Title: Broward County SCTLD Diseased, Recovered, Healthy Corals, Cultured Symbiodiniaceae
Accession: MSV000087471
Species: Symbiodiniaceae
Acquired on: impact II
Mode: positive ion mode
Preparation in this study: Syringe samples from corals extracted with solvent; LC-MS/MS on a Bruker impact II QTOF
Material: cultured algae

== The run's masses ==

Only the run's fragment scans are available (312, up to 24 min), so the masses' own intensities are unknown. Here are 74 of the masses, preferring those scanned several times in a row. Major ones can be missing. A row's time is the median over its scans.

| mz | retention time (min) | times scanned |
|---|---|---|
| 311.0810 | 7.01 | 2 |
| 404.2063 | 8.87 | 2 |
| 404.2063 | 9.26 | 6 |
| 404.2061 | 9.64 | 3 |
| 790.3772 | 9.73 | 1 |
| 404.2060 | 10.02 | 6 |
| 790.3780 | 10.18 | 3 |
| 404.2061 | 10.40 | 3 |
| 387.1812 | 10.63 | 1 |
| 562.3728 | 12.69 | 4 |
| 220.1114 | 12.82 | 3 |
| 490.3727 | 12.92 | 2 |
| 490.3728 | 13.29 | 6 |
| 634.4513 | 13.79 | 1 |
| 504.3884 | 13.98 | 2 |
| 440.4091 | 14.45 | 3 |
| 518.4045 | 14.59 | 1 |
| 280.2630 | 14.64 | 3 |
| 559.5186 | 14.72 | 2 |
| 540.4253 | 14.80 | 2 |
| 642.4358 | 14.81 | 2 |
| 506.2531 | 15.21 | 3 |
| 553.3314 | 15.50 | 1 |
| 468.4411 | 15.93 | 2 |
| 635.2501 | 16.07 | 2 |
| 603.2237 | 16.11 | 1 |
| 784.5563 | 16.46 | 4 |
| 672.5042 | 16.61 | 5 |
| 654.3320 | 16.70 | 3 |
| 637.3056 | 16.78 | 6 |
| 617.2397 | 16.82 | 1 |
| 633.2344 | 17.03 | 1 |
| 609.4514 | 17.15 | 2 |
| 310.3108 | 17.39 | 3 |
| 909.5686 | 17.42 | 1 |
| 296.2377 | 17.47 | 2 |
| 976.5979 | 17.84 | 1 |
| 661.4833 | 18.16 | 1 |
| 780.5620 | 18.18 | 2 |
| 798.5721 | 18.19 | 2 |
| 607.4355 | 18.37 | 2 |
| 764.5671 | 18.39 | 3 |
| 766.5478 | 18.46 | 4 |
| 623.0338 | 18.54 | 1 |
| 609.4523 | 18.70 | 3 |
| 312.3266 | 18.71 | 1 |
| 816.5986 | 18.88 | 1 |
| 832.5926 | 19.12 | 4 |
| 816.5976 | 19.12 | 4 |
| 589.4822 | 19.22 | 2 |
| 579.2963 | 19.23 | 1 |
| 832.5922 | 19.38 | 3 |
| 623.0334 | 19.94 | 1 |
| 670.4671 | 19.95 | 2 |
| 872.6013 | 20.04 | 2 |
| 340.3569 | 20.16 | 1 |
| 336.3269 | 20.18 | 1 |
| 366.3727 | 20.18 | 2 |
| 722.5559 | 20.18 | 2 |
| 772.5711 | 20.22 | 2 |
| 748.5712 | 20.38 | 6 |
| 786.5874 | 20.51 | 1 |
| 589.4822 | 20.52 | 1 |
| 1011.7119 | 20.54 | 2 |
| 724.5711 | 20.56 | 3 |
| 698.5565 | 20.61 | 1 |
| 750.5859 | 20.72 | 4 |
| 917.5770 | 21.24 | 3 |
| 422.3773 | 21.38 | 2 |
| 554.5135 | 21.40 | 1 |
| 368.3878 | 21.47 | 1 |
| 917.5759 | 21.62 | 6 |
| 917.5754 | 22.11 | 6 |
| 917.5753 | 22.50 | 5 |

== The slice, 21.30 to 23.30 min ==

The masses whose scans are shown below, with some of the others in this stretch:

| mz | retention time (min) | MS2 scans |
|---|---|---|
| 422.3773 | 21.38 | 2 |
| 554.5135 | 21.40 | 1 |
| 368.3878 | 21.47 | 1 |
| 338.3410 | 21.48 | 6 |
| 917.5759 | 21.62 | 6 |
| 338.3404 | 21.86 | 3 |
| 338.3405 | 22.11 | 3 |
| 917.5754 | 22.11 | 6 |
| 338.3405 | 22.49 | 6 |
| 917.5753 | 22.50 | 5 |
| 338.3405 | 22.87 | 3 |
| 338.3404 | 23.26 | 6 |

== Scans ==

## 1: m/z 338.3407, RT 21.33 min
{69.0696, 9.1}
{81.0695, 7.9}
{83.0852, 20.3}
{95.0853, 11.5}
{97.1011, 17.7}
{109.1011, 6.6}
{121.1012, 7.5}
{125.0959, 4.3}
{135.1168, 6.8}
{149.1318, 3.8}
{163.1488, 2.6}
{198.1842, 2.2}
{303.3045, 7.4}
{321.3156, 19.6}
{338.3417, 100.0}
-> C22H43NO, [M+H]+: FA 22:1 amide or an isomer (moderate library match). The chain is known only by its carbons and double bonds. Belongs to fatty acid amide.
Annotated peaks:
  69.0696 C5H9+
  81.0695 C6H9+
  83.0852 C6H11+
  95.0853 C7H11+
  97.1011 C7H13+
  109.1011 C8H13+
  121.1012 C9H13+
  135.1168 C10H15+
  149.1318 C11H17+
  303.3045 C22H39+ (H2O + NH3 lost)
  321.3156 C22H41O+ (NH3 lost)
  338.3417 C22H44NO+ precursor

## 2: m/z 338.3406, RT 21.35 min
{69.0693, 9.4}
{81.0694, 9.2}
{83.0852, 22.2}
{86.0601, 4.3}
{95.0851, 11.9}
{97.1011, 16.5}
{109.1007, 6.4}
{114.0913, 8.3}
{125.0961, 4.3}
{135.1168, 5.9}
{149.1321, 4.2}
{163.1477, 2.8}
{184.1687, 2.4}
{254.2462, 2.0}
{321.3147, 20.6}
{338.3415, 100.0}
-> C22H43NO, [M+H]+: FA 22:1 amide or an isomer (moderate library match). Compound class: fatty acid amide.
Annotated peaks:
  69.0693 C5H9+
  81.0694 C6H9+
  83.0852 C6H11+
  95.0851 C7H11+
  97.1011 C7H13+
  109.1007 C8H13+
  114.0913 C6H12NO+
  135.1168 C10H15+
  149.1321 C11H17+
  321.3147 C22H41O+ (NH3 lost)
  338.3415 C22H44NO+ precursor

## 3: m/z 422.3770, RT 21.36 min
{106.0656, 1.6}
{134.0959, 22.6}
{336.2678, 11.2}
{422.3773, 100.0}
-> Composition C30H48N+; not identified further. Confidence 0.98. Class: Benzene and substituted derivatives.
Annotated peaks:
  106.0656 C7H8N+
  134.0959 C9H12N+
  336.2678 C24H34N+ (C6H14 lost)
  422.3773 C30H48N+ precursor

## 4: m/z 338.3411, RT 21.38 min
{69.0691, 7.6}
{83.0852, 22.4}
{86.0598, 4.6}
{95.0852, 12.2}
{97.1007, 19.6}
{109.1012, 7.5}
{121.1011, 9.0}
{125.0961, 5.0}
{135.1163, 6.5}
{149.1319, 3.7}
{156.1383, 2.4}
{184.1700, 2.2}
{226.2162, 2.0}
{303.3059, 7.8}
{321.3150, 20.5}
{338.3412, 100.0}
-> C22H43NO, [M+H]+: FA 22:1 amide or an isomer (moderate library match). Class: fatty acid amide.
Annotated peaks:
  69.0691 C5H9+
  83.0852 C6H11+
  95.0852 C7H11+
  97.1007 C7H13+
  109.1012 C8H13+
  121.1011 C9H13+
  135.1163 C10H15+
  149.1319 C11H17+
  303.3059 C22H39+ (H2O + NH3 lost)
  321.3150 C22H41O+ (NH3 lost)
  338.3412 C22H44NO+ precursor

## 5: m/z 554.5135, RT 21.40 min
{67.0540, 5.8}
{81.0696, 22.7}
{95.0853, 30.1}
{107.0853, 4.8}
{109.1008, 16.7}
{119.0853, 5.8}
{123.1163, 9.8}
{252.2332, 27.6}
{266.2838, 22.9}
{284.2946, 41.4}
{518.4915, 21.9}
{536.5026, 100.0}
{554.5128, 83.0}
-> Likely formula C34H67NO4 ([M+H]+, ion C34H68NO4+). Confidence 0.90. Class: Sphingolipids.
Annotated peaks:
  67.0540 C5H7+
  81.0696 C6H9+
  95.0853 C7H11+
  107.0853 C8H11+
  109.1008 C8H13+
  119.0853 C9H11+
  123.1163 C9H15+
  252.2332 C16H30NO+
  266.2838 C18H36N+
  284.2946 C18H38NO+
  518.4915 C34H64NO2+ (2 H2O lost)
  536.5026 C34H66NO3+ (H2O lost)
  554.5128 C34H68NO4+ precursor

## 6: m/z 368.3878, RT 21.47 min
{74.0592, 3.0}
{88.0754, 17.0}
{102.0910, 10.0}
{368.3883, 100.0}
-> Likely formula C24H49NO ([M+H]+, ion C24H50NO+). Confidence 0.98. Class: Fatty Acyls.
Ranked candidates for C24H49NO [M+H]+:
  tetracosanamide, CCCCCCCCCCCCCCCCCCCCCCCC(N)=O: 45%
  not listed: 55%
Annotated peaks:
  74.0592 C3H8NO+
  88.0754 C4H10NO+
  102.0910 C5H12NO+
  368.3883 C24H50NO+ precursor

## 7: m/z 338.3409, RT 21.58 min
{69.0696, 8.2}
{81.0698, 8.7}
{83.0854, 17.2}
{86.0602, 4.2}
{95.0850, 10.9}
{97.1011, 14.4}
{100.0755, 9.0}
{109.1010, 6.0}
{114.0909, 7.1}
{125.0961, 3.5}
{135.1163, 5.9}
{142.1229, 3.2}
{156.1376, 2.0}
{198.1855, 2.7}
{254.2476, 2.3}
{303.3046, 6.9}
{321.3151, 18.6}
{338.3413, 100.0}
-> C22H43NO, [M+H]+: FA 22:1 amide or an isomer (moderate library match). Class: fatty acid amide.
Annotated peaks:
  69.0696 C5H9+
  81.0698 C6H9+
  83.0854 C6H11+
  95.0850 C7H11+
  97.1011 C7H13+
  100.0755 C5H10NO+
  109.1010 C8H13+
  114.0909 C6H12NO+
  135.1163 C10H15+
  303.3046 C22H39+ (H2O + NH3 lost)
  321.3151 C22H41O+ (NH3 lost)
  338.3413 C22H44NO+ precursor

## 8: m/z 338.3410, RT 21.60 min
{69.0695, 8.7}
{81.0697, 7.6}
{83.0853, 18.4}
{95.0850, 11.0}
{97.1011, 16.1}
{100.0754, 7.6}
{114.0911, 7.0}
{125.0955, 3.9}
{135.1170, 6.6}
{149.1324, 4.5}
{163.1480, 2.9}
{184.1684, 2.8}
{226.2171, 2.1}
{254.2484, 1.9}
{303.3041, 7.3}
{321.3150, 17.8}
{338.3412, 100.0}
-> Tentative: FA 22:1 amide (C22H43NO, [M+H]+). Belongs to fatty acid amide.
Annotated peaks:
  69.0695 C5H9+
  81.0697 C6H9+
  83.0853 C6H11+
  95.0850 C7H11+
  97.1011 C7H13+
  100.0754 C5H10NO+
  114.0911 C6H12NO+
  135.1170 C10H15+
  149.1324 C11H17+
  303.3041 C22H39+ (H2O + NH3 lost)
  321.3150 C22H41O+ (NH3 lost)
  338.3412 C22H44NO+ precursor

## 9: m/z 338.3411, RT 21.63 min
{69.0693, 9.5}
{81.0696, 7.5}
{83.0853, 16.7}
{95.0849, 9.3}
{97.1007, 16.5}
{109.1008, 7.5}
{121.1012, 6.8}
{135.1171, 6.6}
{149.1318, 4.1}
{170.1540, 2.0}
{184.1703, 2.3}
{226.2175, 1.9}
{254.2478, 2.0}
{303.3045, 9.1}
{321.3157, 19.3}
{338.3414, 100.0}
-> Tentative: FA 22:1 amide (C22H43NO, [M+H]+). Double-bond position and branching are not determined. (fatty acid amide).
Annotated peaks:
  69.0693 C5H9+
  81.0696 C6H9+
  83.0853 C6H11+
  95.0849 C7H11+
  97.1007 C7H13+
  109.1008 C8H13+
  121.1012 C9H13+
  135.1171 C10H15+
  149.1318 C11H17+
  303.3045 C22H39+ (H2O + NH3 lost)
  321.3157 C22H41O+ (NH3 lost)
  338.3414 C22H44NO+ precursor

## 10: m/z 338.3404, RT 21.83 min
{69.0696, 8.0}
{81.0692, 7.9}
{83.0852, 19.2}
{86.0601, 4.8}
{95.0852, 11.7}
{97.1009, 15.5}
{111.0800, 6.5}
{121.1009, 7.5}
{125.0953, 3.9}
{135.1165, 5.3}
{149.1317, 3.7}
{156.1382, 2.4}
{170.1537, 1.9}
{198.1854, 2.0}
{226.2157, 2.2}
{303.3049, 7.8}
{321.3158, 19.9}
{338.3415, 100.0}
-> Level 3: C22H43NO | [M+H]+ | FA 22:1 amide or isomer. Class: fatty acid amide.
Annotated peaks:
  69.0696 C5H9+
  81.0692 C6H9+
  83.0852 C6H11+
  86.0601 C4H8NO+
  95.0852 C7H11+
  97.1009 C7H13+
  111.0800 C7H11O+
  121.1009 C9H13+
  125.0953 C8H13O+
  135.1165 C10H15+
  149.1317 C11H17+
  156.1382 C9H18NO+ (C13H26 lost)
  170.1537 C10H20NO+ (C12H24 lost)
  198.1854 C12H24NO+ (C10H20 lost)
  226.2157 C14H28NO+ (C8H16 lost)
  303.3049 C22H39+ (H2O + NH3 lost)
  321.3158 C22H41O+ (NH3 lost)
  338.3415 C22H44NO+ precursor

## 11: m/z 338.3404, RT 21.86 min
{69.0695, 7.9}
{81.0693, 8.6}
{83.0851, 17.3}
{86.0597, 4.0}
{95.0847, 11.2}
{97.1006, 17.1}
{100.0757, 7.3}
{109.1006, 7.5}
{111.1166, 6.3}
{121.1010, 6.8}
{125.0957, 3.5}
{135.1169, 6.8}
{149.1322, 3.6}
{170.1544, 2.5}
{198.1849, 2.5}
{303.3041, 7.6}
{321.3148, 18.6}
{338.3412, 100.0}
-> Tentative: FA 22:1 amide (C22H43NO, [M+H]+). The chain is known only by its carbons and double bonds. Class: fatty acid amide.
Annotated peaks:
  69.0695 C5H9+
  81.0693 C6H9+
  83.0851 C6H11+
  95.0847 C7H11+
  97.1006 C7H13+
  100.0757 C5H10NO+
  109.1006 C8H13+
  111.1166 C8H15+
  121.1010 C9H13+
  135.1169 C10H15+
  149.1322 C11H17+
  303.3041 C22H39+ (H2O + NH3 lost)
  321.3148 C22H41O+ (NH3 lost)
  338.3412 C22H44NO+ precursor

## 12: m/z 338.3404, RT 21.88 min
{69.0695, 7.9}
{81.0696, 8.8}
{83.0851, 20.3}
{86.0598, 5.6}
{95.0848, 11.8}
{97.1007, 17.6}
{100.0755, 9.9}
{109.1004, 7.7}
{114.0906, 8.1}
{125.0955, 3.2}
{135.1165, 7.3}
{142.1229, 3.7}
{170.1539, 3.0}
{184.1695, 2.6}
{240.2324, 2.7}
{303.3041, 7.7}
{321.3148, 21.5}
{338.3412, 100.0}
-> C22H43NO, [M+H]+: FA 22:1 amide or an isomer (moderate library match). (fatty acid amide).
Annotated peaks:
  69.0695 C5H9+
  81.0696 C6H9+
  83.0851 C6H11+
  95.0848 C7H11+
  97.1007 C7H13+
  100.0755 C5H10NO+
  109.1004 C8H13+
  114.0906 C6H12NO+
  135.1165 C10H15+
  303.3041 C22H39+ (H2O + NH3 lost)
  321.3148 C22H41O+ (NH3 lost)
  338.3412 C22H44NO+ precursor

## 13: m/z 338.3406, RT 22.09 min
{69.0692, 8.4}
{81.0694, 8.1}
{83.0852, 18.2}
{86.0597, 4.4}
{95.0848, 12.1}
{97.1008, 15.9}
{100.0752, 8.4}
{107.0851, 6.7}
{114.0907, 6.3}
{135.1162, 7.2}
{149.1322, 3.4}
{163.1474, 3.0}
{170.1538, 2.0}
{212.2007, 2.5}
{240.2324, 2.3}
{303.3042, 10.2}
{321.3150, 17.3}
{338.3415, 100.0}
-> C22H43NO, [M+H]+: FA 22:1 amide or an isomer (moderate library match). (fatty acid amide).
Annotated peaks:
  69.0692 C5H9+
  81.0694 C6H9+
  83.0852 C6H11+
  95.0848 C7H11+
  97.1008 C7H13+
  100.0752 C5H10NO+
  107.0851 C8H11+
  114.0907 C6H12NO+
  135.1162 C10H15+
  149.1322 C11H17+
  303.3042 C22H39+ (H2O + NH3 lost)
  321.3150 C22H41O+ (NH3 lost)
  338.3415 C22H44NO+ precursor

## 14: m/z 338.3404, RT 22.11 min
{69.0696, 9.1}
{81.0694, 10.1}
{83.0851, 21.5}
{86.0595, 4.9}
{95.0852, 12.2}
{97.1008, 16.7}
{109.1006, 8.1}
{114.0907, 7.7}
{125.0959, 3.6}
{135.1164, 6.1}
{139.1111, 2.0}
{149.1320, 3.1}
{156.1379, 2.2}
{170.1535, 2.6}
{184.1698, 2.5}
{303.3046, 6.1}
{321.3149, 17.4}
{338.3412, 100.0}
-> Tentative: FA 22:1 amide (C22H43NO, [M+H]+). Belongs to fatty acid amide.
Annotated peaks:
  69.0696 C5H9+
  81.0694 C6H9+
  83.0851 C6H11+
  86.0595 C4H8NO+
  95.0852 C7H11+
  97.1008 C7H13+
  109.1006 C8H13+
  114.0907 C6H12NO+
  125.0959 C8H13O+
  135.1164 C10H15+
  139.1111 C9H15O+ (C13H29N lost)
  149.1320 C11H17+
  156.1379 C9H18NO+ (C13H26 lost)
  170.1535 C10H20NO+ (C12H24 lost)
  184.1698 C11H22NO+ (C11H22 lost)
  303.3046 C22H39+ (H2O + NH3 lost)
  321.3149 C22H41O+ (NH3 lost)
  338.3412 C22H44NO+ precursor

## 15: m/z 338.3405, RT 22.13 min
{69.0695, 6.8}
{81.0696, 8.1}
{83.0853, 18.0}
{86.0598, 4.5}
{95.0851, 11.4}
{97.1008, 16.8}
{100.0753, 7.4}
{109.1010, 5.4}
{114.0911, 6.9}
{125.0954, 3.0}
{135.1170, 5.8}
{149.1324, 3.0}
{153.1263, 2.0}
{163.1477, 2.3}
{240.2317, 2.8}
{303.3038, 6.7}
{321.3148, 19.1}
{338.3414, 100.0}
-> C22H43NO, [M+H]+: FA 22:1 amide or an isomer (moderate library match). Double-bond position and branching are not determined. Class: fatty acid amide.
Annotated peaks:
  69.0695 C5H9+
  81.0696 C6H9+
  83.0853 C6H11+
  95.0851 C7H11+
  97.1008 C7H13+
  100.0753 C5H10NO+
  109.1010 C8H13+
  114.0911 C6H12NO+
  135.1170 C10H15+
  149.1324 C11H17+
  303.3038 C22H39+ (H2O + NH3 lost)
  321.3148 C22H41O+ (NH3 lost)
  338.3414 C22H44NO+ precursor

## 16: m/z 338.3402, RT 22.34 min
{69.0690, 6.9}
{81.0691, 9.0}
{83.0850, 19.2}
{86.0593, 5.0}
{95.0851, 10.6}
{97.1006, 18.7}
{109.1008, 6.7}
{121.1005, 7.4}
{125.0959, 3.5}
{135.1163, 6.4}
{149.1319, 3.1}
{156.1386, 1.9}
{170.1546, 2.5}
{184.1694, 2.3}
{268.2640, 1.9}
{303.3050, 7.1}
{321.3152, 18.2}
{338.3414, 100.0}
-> [M+H]+ of C22H43NO. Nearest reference: FA 22:1 amide; the fit is partial. (fatty acid amide).
Annotated peaks:
  69.0690 C5H9+
  81.0691 C6H9+
  83.0850 C6H11+
  95.0851 C7H11+
  97.1006 C7H13+
  109.1008 C8H13+
  121.1005 C9H13+
  135.1163 C10H15+
  149.1319 C11H17+
  303.3050 C22H39+ (H2O + NH3 lost)
  321.3152 C22H41O+ (NH3 lost)
  338.3414 C22H44NO+ precursor

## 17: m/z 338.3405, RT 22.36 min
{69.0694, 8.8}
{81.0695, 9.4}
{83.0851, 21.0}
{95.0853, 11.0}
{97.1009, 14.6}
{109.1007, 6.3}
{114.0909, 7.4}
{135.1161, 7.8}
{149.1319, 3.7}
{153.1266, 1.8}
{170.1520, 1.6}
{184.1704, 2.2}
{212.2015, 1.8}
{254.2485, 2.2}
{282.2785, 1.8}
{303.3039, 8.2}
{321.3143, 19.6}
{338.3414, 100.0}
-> [M+H]+ of C22H43NO. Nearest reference: FA 22:1 amide; the fit is partial. Class: fatty acid amide.
Annotated peaks:
  69.0694 C5H9+
  81.0695 C6H9+
  83.0851 C6H11+
  95.0853 C7H11+
  97.1009 C7H13+
  109.1007 C8H13+
  114.0909 C6H12NO+
  135.1161 C10H15+
  149.1319 C11H17+
  303.3039 C22H39+ (H2O + NH3 lost)
  321.3143 C22H41O+ (NH3 lost)
  338.3414 C22H44NO+ precursor

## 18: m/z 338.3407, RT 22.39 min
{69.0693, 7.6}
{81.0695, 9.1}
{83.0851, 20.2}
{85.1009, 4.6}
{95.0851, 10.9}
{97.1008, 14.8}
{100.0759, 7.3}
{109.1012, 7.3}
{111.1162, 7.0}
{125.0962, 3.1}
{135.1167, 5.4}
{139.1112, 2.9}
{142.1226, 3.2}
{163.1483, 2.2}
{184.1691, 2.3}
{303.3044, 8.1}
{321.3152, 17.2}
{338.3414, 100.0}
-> C22H43NO, [M+H]+: FA 22:1 amide or an isomer (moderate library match). (fatty acid amide).
Annotated peaks:
  69.0693 C5H9+
  81.0695 C6H9+
  83.0851 C6H11+
  85.1009 C6H13+
  95.0851 C7H11+
  97.1008 C7H13+
  100.0759 C5H10NO+
  109.1012 C8H13+
  111.1162 C8H15+
  125.0962 C8H13O+
  135.1167 C10H15+
  139.1112 C9H15O+ (C13H29N lost)
  142.1226 C8H16NO+ (C14H28 lost)
  163.1483 C12H19+
  184.1691 C11H22NO+ (C11H22 lost)
  303.3044 C22H39+ (H2O + NH3 lost)
  321.3152 C22H41O+ (NH3 lost)
  338.3414 C22H44NO+ precursor

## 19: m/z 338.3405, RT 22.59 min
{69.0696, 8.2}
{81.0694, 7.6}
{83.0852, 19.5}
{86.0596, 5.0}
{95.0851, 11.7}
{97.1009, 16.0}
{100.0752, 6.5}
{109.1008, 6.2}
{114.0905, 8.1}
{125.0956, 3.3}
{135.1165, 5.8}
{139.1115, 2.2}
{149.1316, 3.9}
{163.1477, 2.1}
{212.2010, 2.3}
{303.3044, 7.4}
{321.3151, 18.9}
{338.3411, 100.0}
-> C22H43NO, [M+H]+: FA 22:1 amide or an isomer (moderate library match). Double-bond position and branching are not determined. Belongs to fatty acid amide.
Annotated peaks:
  69.0696 C5H9+
  81.0694 C6H9+
  83.0852 C6H11+
  95.0851 C7H11+
  97.1009 C7H13+
  100.0752 C5H10NO+
  109.1008 C8H13+
  114.0905 C6H12NO+
  135.1165 C10H15+
  149.1316 C11H17+
  303.3044 C22H39+ (H2O + NH3 lost)
  321.3151 C22H41O+ (NH3 lost)
  338.3411 C22H44NO+ precursor

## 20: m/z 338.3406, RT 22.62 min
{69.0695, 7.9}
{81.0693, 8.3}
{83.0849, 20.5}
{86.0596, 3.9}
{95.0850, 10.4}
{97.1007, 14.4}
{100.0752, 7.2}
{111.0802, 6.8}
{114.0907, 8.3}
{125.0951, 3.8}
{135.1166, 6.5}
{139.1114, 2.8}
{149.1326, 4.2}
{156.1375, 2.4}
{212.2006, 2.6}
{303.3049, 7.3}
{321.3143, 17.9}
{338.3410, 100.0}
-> C22H43NO, [M+H]+: FA 22:1 amide or an isomer (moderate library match). The chain is known only by its carbons and double bonds. Belongs to fatty acid amide.
Annotated peaks:
  69.0695 C5H9+
  81.0693 C6H9+
  83.0849 C6H11+
  86.0596 C4H8NO+
  95.0850 C7H11+
  97.1007 C7H13+
  100.0752 C5H10NO+
  111.0802 C7H11O+
  114.0907 C6H12NO+
  125.0951 C8H13O+
  135.1166 C10H15+
  139.1114 C9H15O+ (C13H29N lost)
  149.1326 C11H17+
  156.1375 C9H18NO+ (C13H26 lost)
  212.2006 C13H26NO+ (C9H18 lost)
  303.3049 C22H39+ (H2O + NH3 lost)
  321.3143 C22H41O+ (NH3 lost)
  338.3410 C22H44NO+ precursor

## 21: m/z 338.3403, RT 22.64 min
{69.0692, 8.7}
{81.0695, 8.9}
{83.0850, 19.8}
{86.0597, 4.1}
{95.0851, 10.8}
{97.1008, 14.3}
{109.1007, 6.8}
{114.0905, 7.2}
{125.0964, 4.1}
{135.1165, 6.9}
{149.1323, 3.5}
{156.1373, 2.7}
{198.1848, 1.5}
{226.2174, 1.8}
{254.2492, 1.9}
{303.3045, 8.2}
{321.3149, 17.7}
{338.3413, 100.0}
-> C22H43NO, [M+H]+: FA 22:1 amide or an isomer (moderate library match). The chain is known only by its carbons and double bonds. (fatty acid amide).
Annotated peaks:
  69.0692 C5H9+
  81.0695 C6H9+
  83.0850 C6H11+
  95.0851 C7H11+
  97.1008 C7H13+
  109.1007 C8H13+
  114.0905 C6H12NO+
  135.1165 C10H15+
  149.1323 C11H17+
  303.3045 C22H39+ (H2O + NH3 lost)
  321.3149 C22H41O+ (NH3 lost)
  338.3413 C22H44NO+ precursor

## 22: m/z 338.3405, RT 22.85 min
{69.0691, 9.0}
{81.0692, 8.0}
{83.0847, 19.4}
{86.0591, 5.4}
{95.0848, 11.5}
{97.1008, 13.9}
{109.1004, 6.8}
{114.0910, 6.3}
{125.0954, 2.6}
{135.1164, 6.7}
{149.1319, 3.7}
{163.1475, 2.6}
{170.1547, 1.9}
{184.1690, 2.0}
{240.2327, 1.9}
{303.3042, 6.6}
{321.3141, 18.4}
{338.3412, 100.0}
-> [M+H]+ of C22H43NO. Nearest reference: FA 22:1 amide; the fit is partial. Class: fatty acid amide.
Annotated peaks:
  69.0691 C5H9+
  81.0692 C6H9+
  83.0847 C6H11+
  95.0848 C7H11+
  97.1008 C7H13+
  109.1004 C8H13+
  114.0910 C6H12NO+
  135.1164 C10H15+
  149.1319 C11H17+
  303.3042 C22H39+ (H2O + NH3 lost)
  321.3141 C22H41O+ (NH3 lost)
  338.3412 C22H44NO+ precursor

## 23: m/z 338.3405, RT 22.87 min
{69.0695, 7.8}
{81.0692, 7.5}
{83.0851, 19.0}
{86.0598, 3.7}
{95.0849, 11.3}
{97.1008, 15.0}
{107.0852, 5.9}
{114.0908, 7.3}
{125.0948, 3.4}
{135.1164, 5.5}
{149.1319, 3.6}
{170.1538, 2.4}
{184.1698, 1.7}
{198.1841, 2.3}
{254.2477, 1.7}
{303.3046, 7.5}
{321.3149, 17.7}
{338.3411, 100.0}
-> C22H43NO, [M+H]+: FA 22:1 amide or an isomer (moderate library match). Belongs to fatty acid amide.
Annotated peaks:
  69.0695 C5H9+
  81.0692 C6H9+
  83.0851 C6H11+
  95.0849 C7H11+
  97.1008 C7H13+
  107.0852 C8H11+
  114.0908 C6H12NO+
  135.1164 C10H15+
  149.1319 C11H17+
  303.3046 C22H39+ (H2O + NH3 lost)
  321.3149 C22H41O+ (NH3 lost)
  338.3411 C22H44NO+ precursor

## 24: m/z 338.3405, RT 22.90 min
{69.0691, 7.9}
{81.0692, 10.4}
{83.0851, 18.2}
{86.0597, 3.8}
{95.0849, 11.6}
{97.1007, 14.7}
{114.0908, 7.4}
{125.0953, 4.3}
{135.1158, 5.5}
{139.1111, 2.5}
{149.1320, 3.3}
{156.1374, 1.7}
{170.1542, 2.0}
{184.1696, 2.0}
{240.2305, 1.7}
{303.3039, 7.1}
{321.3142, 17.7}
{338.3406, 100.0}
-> C22H43NO, [M+H]+: FA 22:1 amide or an isomer (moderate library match). Double-bond position and branching are not determined. Compound class: fatty acid amide.
Annotated peaks:
  69.0691 C5H9+
  81.0692 C6H9+
  83.0851 C6H11+
  95.0849 C7H11+
  97.1007 C7H13+
  114.0908 C6H12NO+
  135.1158 C10H15+
  149.1320 C11H17+
  303.3039 C22H39+ (H2O + NH3 lost)
  321.3142 C22H41O+ (NH3 lost)
  338.3406 C22H44NO+ precursor

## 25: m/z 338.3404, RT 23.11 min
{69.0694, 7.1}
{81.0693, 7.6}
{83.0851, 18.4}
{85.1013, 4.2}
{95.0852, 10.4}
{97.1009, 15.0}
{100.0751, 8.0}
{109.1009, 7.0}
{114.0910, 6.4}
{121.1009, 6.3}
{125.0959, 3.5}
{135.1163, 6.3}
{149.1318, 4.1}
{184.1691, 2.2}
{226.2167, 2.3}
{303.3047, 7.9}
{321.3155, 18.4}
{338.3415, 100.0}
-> C22H43NO, [M+H]+: FA 22:1 amide or an isomer (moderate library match). Compound class: fatty acid amide.
Annotated peaks:
  69.0694 C5H9+
  81.0693 C6H9+
  83.0851 C6H11+
  95.0852 C7H11+
  97.1009 C7H13+
  100.0751 C5H10NO+
  109.1009 C8H13+
  114.0910 C6H12NO+
  121.1009 C9H13+
  135.1163 C10H15+
  149.1318 C11H17+
  303.3047 C22H39+ (H2O + NH3 lost)
  321.3155 C22H41O+ (NH3 lost)
  338.3415 C22H44NO+ precursor

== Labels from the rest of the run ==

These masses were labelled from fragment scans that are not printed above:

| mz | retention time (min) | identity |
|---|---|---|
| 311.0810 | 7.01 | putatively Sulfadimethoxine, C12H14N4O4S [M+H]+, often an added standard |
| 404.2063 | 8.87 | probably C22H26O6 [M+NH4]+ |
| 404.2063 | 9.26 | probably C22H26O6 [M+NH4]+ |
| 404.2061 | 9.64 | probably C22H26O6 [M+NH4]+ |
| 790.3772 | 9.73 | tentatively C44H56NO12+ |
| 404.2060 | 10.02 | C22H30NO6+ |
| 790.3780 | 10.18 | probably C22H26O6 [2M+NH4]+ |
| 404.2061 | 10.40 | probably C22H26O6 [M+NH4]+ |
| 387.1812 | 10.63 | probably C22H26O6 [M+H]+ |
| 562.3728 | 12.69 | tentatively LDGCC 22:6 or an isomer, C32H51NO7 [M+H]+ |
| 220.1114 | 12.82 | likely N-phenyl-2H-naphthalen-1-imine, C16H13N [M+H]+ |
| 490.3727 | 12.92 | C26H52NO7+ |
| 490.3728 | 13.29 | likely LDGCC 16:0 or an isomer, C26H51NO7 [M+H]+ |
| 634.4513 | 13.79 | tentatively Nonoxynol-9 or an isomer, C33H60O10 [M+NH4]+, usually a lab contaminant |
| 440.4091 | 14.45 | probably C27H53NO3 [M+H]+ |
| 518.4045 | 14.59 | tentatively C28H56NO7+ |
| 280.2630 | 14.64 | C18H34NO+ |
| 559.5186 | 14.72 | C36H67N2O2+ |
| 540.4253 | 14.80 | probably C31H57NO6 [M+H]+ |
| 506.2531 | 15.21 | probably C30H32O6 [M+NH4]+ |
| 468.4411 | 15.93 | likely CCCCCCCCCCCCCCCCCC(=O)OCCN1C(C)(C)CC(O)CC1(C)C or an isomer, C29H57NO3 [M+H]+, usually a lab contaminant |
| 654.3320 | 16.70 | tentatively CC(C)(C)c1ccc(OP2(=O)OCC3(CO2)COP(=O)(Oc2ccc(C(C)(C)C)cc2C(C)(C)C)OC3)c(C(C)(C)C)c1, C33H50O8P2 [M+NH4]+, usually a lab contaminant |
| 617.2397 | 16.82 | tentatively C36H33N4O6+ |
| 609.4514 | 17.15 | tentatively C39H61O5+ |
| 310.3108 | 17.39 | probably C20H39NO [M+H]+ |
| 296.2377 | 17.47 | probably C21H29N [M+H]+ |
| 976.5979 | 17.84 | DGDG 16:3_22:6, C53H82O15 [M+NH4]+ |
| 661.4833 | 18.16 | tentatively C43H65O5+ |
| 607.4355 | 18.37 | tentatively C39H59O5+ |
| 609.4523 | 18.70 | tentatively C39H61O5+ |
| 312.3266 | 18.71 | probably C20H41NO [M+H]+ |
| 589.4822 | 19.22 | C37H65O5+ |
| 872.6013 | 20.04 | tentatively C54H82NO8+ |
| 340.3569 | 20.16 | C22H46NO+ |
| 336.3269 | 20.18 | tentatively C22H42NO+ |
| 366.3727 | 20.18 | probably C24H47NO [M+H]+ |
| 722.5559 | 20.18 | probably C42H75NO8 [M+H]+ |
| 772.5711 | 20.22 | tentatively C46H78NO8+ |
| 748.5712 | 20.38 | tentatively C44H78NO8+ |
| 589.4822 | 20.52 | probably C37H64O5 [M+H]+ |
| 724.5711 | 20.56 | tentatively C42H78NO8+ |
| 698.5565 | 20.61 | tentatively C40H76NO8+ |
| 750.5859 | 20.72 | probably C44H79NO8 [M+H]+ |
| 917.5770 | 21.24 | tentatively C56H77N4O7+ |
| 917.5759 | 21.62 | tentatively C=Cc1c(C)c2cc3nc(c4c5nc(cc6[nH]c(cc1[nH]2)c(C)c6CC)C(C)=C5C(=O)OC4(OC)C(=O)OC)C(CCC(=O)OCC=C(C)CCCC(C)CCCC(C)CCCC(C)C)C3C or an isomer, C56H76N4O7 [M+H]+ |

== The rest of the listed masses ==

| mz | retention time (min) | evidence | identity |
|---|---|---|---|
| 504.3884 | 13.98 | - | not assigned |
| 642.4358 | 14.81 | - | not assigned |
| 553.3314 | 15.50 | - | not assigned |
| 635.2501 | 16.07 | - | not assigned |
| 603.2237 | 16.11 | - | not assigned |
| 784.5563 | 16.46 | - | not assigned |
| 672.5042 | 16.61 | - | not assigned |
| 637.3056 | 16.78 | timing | probably [M+H]+ of the molecule that gives 654.3320 (C33H50O8P2), usually a lab contaminant |
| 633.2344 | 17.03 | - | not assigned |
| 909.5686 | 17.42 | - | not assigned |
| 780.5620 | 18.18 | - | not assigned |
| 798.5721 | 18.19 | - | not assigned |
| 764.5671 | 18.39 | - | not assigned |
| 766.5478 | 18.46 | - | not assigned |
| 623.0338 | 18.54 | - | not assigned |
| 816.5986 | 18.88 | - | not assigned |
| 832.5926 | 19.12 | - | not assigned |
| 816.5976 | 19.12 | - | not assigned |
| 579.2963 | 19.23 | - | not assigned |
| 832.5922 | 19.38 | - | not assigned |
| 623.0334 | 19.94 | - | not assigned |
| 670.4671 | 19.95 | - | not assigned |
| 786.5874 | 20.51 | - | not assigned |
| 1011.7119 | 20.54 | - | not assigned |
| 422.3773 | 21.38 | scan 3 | C30H48N+ |
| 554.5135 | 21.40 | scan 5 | probably C34H67NO4 [M+H]+ |
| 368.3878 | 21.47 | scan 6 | probably C24H49NO [M+H]+ |
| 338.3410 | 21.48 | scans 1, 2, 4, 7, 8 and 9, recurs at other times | tentatively FA 22:1 amide or an isomer, C22H43NO [M+H]+, usually a lab contaminant (perhaps background, or a peak's tail) |
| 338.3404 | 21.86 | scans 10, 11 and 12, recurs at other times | tentatively FA 22:1 amide or an isomer, C22H43NO [M+H]+, usually a lab contaminant (perhaps background, or a peak's tail) |
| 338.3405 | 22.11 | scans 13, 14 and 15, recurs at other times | tentatively FA 22:1 amide or an isomer, C22H43NO [M+H]+, usually a lab contaminant (perhaps background, or a peak's tail) |
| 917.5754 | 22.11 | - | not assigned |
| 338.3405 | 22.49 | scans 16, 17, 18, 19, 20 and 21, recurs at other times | tentatively FA 22:1 amide or an isomer, C22H43NO [M+H]+, usually a lab contaminant (perhaps background, or a peak's tail) |
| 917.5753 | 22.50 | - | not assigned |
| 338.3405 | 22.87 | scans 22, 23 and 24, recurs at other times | tentatively FA 22:1 amide or an isomer, C22H43NO [M+H]+, usually a lab contaminant (perhaps background, or a peak's tail) |
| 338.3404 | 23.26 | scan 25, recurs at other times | tentatively FA 22:1 amide or an isomer, C22H43NO [M+H]+, usually a lab contaminant (perhaps background, or a peak's tail) |

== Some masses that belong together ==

- At 16.70 min, 2 masses probably come from one molecule, tentatively CC(C)(C)c1ccc(OP2(=O)OCC3(CO2)COP(=O)(Oc2ccc(C(C)(C)C)cc2C(C)(C)C)OC3)c(C(C)(C)C)c1 (C33H50O8P2), usually a lab contaminant: 654.3320 [M+NH4]+ and 637.3056 [M+H]+.